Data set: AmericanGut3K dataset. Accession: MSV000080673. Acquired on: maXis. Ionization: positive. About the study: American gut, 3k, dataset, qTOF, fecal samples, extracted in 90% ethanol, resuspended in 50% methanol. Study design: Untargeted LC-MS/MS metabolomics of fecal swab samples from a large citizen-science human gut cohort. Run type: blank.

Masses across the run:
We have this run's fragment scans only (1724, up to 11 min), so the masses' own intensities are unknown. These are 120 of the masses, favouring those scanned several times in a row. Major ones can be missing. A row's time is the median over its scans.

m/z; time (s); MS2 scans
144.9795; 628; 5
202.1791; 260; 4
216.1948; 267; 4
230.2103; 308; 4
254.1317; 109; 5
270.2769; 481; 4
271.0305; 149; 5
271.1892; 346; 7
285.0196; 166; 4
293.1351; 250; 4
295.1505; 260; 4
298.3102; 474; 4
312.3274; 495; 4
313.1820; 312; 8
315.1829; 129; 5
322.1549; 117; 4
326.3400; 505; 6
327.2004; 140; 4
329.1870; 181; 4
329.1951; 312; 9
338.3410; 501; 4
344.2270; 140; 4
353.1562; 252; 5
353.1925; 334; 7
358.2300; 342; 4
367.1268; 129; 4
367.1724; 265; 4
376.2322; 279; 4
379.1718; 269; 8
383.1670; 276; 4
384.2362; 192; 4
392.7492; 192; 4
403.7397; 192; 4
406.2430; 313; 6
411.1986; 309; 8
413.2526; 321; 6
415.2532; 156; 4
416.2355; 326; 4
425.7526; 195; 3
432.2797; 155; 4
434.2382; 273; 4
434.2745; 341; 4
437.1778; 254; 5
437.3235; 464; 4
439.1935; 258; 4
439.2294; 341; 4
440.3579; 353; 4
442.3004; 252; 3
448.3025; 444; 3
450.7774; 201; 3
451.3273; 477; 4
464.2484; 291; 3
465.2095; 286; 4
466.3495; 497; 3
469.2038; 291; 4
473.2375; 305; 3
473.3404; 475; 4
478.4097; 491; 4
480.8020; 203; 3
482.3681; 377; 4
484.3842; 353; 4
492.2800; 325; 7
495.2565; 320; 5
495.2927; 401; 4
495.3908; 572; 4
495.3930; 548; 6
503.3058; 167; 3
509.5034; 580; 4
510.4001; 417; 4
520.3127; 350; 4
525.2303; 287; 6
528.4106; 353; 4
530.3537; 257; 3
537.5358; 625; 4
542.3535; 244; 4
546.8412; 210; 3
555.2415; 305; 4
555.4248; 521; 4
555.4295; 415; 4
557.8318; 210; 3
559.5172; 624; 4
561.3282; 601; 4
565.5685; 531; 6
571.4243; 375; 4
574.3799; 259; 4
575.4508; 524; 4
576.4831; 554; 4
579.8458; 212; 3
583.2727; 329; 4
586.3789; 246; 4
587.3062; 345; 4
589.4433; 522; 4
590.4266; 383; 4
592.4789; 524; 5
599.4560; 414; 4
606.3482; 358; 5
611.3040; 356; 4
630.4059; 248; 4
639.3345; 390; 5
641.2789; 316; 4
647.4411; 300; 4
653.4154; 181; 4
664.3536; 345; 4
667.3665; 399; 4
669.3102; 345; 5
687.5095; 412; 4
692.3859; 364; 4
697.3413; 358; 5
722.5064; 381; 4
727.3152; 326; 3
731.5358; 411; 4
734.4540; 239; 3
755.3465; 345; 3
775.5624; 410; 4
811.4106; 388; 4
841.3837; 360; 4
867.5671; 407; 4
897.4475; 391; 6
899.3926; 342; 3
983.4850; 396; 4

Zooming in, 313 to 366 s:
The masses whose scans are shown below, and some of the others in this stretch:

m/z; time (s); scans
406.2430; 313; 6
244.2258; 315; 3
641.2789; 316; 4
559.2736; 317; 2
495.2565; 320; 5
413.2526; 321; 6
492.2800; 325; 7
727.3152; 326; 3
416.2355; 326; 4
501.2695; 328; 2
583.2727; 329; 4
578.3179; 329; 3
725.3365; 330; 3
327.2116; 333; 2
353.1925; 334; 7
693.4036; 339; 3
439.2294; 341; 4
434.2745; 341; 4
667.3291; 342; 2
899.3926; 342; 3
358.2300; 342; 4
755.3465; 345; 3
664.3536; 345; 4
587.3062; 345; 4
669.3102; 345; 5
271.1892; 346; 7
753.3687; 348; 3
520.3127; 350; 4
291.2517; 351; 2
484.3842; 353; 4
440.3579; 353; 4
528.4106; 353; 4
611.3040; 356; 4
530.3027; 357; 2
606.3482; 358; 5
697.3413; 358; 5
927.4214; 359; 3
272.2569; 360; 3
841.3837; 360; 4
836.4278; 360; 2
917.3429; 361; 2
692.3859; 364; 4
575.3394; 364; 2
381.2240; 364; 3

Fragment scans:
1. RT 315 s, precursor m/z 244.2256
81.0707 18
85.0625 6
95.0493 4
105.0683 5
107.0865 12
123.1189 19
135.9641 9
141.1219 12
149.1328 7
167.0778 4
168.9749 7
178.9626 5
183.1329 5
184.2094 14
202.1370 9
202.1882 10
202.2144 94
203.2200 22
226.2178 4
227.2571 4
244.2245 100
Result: Losses from the precursor: C2H2O to 202.2144. No formula scored well. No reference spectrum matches.

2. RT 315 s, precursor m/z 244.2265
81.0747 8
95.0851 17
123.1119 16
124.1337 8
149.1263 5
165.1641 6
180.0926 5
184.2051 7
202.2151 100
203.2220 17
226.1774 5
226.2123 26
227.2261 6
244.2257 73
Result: Likely formula C14H29NO2 ([M+H]+, ion C14H30NO2+). This scan alone may not settle the call. Confidence 0.82.
Assigned peaks: 95.0851 C7H11+ | 165.1641 C12H21+ | 184.2051 C12H26N+ | 202.2151 C12H28NO+ | 244.2257 C14H30NO2+ precursor
Possible structures for C14H29NO2 [M+H]+ (probability): N-lauroylethanolamine, CCCCCCCCCCCC(=O)NCCO (0.31) | not listed (0.69)

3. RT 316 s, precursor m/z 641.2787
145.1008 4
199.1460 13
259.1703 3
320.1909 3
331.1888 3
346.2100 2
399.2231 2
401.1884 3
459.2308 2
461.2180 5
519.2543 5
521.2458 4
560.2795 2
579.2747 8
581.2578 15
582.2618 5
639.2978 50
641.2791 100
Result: Losses from the precursor: C2H4O2 to 581.2578. Fragments with one fitting formula: 145.1008 C11H13+. No formula scored well. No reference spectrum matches.

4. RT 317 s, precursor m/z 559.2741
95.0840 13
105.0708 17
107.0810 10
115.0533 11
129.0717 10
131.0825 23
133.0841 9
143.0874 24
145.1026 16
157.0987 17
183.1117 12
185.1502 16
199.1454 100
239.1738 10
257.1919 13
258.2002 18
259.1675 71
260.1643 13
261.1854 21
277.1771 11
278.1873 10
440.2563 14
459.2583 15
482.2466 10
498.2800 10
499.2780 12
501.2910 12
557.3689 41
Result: Fragments with one fitting formula: 115.0533 C9H7+, 107.0810 C3H11N2O2+. No formula scored well. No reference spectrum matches.

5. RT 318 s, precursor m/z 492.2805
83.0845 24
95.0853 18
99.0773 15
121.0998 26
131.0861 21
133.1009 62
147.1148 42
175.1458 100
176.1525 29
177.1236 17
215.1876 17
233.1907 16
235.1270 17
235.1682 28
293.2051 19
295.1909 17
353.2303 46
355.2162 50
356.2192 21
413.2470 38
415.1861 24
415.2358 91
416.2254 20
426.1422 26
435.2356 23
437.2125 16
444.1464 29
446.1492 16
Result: The ion is C23H42NO10+. This scan alone may not settle the call.

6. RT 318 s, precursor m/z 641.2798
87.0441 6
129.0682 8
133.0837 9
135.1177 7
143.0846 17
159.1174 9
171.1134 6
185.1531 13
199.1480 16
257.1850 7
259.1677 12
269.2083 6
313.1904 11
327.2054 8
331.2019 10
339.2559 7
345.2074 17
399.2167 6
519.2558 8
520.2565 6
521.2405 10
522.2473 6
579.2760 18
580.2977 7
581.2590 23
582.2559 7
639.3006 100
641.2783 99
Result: Losses from the precursor: C2H4O2 to 581.2590. Fragments with one fitting formula: 159.1174 C12H15+, 143.0846 C11H11+, 87.0441 C4H7O2+. No formula scored well. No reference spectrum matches.

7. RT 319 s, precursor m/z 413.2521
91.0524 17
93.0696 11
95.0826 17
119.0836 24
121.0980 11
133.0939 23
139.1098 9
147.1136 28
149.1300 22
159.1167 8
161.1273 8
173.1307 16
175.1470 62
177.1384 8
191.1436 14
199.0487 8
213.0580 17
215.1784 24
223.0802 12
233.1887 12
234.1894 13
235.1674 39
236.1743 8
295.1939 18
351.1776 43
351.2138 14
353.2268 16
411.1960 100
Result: Ion formula probably C22H37O7+. Some main peaks are unassigned, so the spectrum may be mixed.

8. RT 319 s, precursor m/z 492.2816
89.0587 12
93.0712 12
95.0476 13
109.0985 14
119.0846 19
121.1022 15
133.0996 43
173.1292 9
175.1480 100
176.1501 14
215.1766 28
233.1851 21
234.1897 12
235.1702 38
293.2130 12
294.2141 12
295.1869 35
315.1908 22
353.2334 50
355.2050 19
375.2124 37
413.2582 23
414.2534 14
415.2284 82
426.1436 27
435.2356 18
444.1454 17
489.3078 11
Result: Ion formula probably C23H42NO10+. This scan alone may not settle the call.

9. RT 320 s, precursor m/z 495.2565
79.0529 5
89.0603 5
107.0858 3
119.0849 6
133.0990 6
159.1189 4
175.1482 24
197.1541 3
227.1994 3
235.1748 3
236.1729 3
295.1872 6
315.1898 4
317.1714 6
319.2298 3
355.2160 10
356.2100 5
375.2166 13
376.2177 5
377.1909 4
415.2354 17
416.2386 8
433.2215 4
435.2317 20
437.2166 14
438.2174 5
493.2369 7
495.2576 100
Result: Ion formula probably C24H40NaO9+. Confidence 0.54.
Assigned peaks: 89.0603 C4H9O2+ | 107.0858 C8H11+ | 119.0849 C9H11+ | 175.1482 C13H19+ | 197.1541 C12H21O2+ | 227.1994 C14H27O2+ | 295.1872 C15H28NaO4+ | 317.1714 C17H26NaO4+ | 375.2166 C22H31O5+ | 377.1909 C19H30NaO6+ | 435.2317 C22H36NaO7+ | 495.2576 C24H40NaO9+ precursor

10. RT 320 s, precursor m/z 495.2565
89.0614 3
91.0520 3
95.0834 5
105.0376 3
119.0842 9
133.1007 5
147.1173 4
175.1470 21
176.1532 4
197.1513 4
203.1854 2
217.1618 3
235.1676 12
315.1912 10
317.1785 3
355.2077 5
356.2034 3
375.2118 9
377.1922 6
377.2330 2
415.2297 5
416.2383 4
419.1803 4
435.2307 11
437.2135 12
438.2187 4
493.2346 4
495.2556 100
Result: Ion formula probably C24H40NaO9+. This scan alone may not settle the call. Confidence 0.80.
Assigned peaks: 133.1007 C10H13+ | 147.1173 C11H15+ | 175.1470 C13H19+ | 197.1513 C10H22NaO2+ | 315.1912 C18H28NaO3+ | 355.2077 C17H32NaO6+ | 375.2118 C20H32NaO5+ | 377.1922 C19H30NaO6+ | 377.2330 C22H33O5+ | 495.2556 C24H40NaO9+ precursor

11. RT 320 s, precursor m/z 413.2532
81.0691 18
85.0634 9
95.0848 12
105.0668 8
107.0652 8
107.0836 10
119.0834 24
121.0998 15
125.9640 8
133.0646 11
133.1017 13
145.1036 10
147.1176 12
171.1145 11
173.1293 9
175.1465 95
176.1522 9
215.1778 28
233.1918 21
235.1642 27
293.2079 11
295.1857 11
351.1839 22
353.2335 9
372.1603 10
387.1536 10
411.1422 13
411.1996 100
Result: Ion formula probably C22H37O7+. This scan alone may not settle the call.

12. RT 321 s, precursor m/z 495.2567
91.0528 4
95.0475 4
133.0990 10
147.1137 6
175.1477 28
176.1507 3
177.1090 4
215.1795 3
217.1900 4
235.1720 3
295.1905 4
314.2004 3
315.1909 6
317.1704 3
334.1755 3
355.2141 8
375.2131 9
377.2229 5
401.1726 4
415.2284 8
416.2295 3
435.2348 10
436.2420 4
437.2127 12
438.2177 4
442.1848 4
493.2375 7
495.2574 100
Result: Ion formula probably C24H40NaO9+. Confidence 0.56.
Assigned peaks: 95.0475 C4H8NaO+ | 175.1477 C13H19+ | 215.1795 C16H23+ | 295.1905 C17H27O4+ | 315.1909 C18H28NaO3+ | 317.1704 C17H26NaO4+ | 334.1755 C17H27NaO5+• | 375.2131 C20H32NaO5+ | 415.2284 C19H36NaO8+ | 435.2348 C22H36NaO7+ | 437.2127 C21H34NaO8+ | 495.2574 C24H40NaO9+ precursor

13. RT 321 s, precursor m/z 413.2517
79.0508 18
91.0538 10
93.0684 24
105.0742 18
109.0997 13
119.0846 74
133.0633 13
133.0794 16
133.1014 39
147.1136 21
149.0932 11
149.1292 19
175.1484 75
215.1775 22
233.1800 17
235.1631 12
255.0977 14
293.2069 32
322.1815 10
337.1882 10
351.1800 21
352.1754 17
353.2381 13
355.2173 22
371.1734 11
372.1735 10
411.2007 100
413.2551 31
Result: Ion formula probably C22H37O7+. This scan alone may not settle the call. Some main peaks are unassigned, so the spectrum may be mixed.

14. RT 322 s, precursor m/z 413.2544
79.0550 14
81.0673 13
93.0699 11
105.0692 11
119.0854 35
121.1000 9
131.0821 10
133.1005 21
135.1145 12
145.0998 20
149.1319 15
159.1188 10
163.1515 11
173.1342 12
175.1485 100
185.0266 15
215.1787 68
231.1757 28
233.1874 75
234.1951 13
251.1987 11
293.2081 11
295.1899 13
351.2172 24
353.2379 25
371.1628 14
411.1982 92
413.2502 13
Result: Ion formula probably C22H37O7+. This scan alone may not settle the call. Confidence 0.80.
Assigned peaks: 79.0550 C6H7+ | 93.0699 C7H9+ | 105.0692 C8H9+ | 119.0854 C9H11+ | 121.1000 C9H13+ | 133.1005 C10H13+ | 145.0998 C11H13+ | 149.1319 C11H17+ | 175.1485 C13H19+ | 215.1787 C16H23+ | 251.1987 C16H27O2+ | 295.1899 C17H27O4+ | 351.2172 C20H31O5+ | 413.2502 C22H37O7+ precursor

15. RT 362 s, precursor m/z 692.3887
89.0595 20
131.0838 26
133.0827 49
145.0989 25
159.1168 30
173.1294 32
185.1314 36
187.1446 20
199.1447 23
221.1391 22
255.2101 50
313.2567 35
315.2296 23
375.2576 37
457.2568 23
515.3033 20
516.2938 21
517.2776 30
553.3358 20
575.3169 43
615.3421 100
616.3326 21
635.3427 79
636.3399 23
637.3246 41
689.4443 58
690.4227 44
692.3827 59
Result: Ion formula probably C33H58NO14+. This scan alone may not settle the call.

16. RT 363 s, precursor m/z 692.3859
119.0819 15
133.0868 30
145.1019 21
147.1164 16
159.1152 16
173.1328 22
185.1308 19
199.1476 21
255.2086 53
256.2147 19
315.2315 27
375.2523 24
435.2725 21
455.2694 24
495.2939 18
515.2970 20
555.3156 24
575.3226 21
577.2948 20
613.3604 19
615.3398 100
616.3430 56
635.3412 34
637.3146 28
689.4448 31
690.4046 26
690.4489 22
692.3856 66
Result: Ion formula probably C33H58NO14+. This scan alone may not settle the call. Confidence 0.81.
Assigned peaks: 145.1019 C11H13+ | 147.1164 C11H15+ | 173.1328 C13H17+ | 199.1476 C15H19+ | 255.2086 C19H27+ | 315.2315 C21H31O2+ | 375.2523 C23H35O4+ | 435.2725 C25H39O6+ | 495.2939 C27H43O8+ | 515.2970 C30H43O7+ | 555.3156 C29H47O10+ | 613.3604 C32H53O11+ | 615.3398 C31H51O12+ | 616.3430 C31H52O12+• | 692.3856 C33H58NO14+ precursor

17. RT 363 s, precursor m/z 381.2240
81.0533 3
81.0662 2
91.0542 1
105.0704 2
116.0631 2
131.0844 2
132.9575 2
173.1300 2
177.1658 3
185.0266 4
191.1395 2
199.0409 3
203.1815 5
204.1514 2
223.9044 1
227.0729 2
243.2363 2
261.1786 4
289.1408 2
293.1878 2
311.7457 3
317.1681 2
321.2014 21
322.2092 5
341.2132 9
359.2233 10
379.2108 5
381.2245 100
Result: Ion formula probably C19H34NaO6+.

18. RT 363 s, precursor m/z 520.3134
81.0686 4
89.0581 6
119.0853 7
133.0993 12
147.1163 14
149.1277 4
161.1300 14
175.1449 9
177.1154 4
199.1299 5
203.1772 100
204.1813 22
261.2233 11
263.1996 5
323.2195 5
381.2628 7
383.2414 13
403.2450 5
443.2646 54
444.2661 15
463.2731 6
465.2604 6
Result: The ion is C25H46NO10+. This scan alone may not settle the call. Some main peaks are unassigned, so the spectrum may be mixed.

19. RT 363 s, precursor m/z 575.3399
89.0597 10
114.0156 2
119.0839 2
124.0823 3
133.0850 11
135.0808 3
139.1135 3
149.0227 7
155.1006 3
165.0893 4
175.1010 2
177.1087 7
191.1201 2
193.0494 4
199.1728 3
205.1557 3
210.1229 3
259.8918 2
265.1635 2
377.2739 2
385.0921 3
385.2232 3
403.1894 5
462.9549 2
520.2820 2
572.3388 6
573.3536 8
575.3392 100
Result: Ion formula probably C29H51O11+. This scan alone may not settle the call.

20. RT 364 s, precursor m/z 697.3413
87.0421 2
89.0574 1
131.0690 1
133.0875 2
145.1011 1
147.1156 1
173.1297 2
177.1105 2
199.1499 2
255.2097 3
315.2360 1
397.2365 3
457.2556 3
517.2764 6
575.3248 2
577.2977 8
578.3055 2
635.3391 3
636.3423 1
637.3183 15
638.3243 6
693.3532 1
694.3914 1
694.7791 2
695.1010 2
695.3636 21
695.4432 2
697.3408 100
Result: Ion formula probably C33H54NaO14+. This scan alone may not settle the call. Confidence 0.81.
Assigned peaks: 131.0690 C6H11O3+ | 145.1011 C11H13+ | 147.1156 C11H15+ | 255.2097 C19H27+ | 397.2365 C23H34NaO4+ | 457.2556 C25H38NaO6+ | 517.2764 C27H42NaO8+ | 575.3248 C25H51O14+ | 635.3391 C32H52NaO11+ | 637.3183 C31H50NaO12+ | 697.3408 C33H54NaO14+ precursor

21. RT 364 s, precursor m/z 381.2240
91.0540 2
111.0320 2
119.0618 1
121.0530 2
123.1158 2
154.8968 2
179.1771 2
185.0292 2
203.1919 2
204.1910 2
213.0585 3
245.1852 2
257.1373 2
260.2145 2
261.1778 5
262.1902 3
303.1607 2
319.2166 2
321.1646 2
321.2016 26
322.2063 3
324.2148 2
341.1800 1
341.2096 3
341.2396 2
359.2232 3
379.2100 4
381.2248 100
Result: Ion formula probably C19H34NaO6+. Confidence 0.62.
Assigned peaks: 91.0540 C7H7+ | 123.1158 C9H15+ | 257.1373 C13H21O5+ | 321.1646 C16H26NaO5+ | 321.2016 C17H30NaO4+ | 381.2248 C19H34NaO6+ precursor

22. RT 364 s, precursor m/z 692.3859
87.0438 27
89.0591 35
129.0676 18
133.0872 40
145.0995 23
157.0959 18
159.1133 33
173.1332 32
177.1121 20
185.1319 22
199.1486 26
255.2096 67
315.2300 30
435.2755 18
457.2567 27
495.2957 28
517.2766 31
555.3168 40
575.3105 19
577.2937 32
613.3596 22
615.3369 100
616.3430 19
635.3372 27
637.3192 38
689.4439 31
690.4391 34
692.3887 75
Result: Ion formula probably C33H58NO14+. This scan alone may not settle the call. Confidence 0.78.
Assigned peaks: 87.0438 C4H7O2+ | 89.0591 C4H9O2+ | 173.1332 C13H17+ | 185.1319 C14H17+ | 199.1486 C15H19+ | 255.2096 C19H27+ | 315.2300 C21H31O2+ | 435.2755 C25H39O6+ | 495.2957 C27H43O8+ | 555.3168 C29H47O10+ | 613.3596 C32H53O11+ | 615.3369 C31H51O12+ | 692.3887 C33H58NO14+ precursor

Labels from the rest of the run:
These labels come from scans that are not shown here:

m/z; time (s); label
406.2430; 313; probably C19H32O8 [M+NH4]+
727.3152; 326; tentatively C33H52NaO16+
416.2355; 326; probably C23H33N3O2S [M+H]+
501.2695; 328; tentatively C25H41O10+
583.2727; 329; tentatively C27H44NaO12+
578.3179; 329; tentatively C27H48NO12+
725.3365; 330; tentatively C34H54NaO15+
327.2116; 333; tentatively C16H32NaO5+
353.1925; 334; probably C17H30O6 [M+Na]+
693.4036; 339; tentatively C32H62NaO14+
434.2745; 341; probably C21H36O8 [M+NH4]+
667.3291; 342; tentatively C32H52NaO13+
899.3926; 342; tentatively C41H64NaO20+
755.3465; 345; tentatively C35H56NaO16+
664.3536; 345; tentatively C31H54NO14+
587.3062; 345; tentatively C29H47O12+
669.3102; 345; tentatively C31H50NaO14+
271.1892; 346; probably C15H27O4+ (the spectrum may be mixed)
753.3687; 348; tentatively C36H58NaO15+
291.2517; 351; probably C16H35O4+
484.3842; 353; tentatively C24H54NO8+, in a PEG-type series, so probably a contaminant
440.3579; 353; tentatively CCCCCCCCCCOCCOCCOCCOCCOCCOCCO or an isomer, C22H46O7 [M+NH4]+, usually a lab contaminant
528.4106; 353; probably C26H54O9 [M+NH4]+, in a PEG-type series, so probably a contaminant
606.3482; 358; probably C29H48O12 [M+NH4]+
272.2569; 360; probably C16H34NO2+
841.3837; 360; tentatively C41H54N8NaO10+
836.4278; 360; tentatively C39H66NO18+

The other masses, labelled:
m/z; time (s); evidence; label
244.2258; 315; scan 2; probably C14H29NO2 [M+H]+
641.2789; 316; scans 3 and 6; no label
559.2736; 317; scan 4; no label
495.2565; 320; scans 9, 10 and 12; tentatively C24H40NaO9+
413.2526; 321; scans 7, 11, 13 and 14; tentatively C22H37O7+ (the spectrum may be mixed)
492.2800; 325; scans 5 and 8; probably C23H42NO10+
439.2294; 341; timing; probably [M+Na]+ of the molecule that gives 434.2745 (C21H36O8)
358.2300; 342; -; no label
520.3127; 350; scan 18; probably C25H46NO10+ (the spectrum may be mixed)
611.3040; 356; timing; probably [M+Na]+ of the molecule that gives 606.3482 (C29H48O12)
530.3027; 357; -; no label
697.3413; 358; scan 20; tentatively C33H54NaO14+
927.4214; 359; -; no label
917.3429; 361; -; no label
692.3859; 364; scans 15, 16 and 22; tentatively C33H58NO14+
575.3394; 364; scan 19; tentatively C29H51O11+
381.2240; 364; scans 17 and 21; tentatively C19H34NaO6+

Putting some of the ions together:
- At 341 s, 2 masses probably come from one molecule, C21H36O8: 434.2745 [M+NH4]+ and 439.2294 [M+Na]+.
- At 358 s, 2 masses probably come from one molecule, C29H48O12: 606.3482 [M+NH4]+ and 611.3040 [M+Na]+.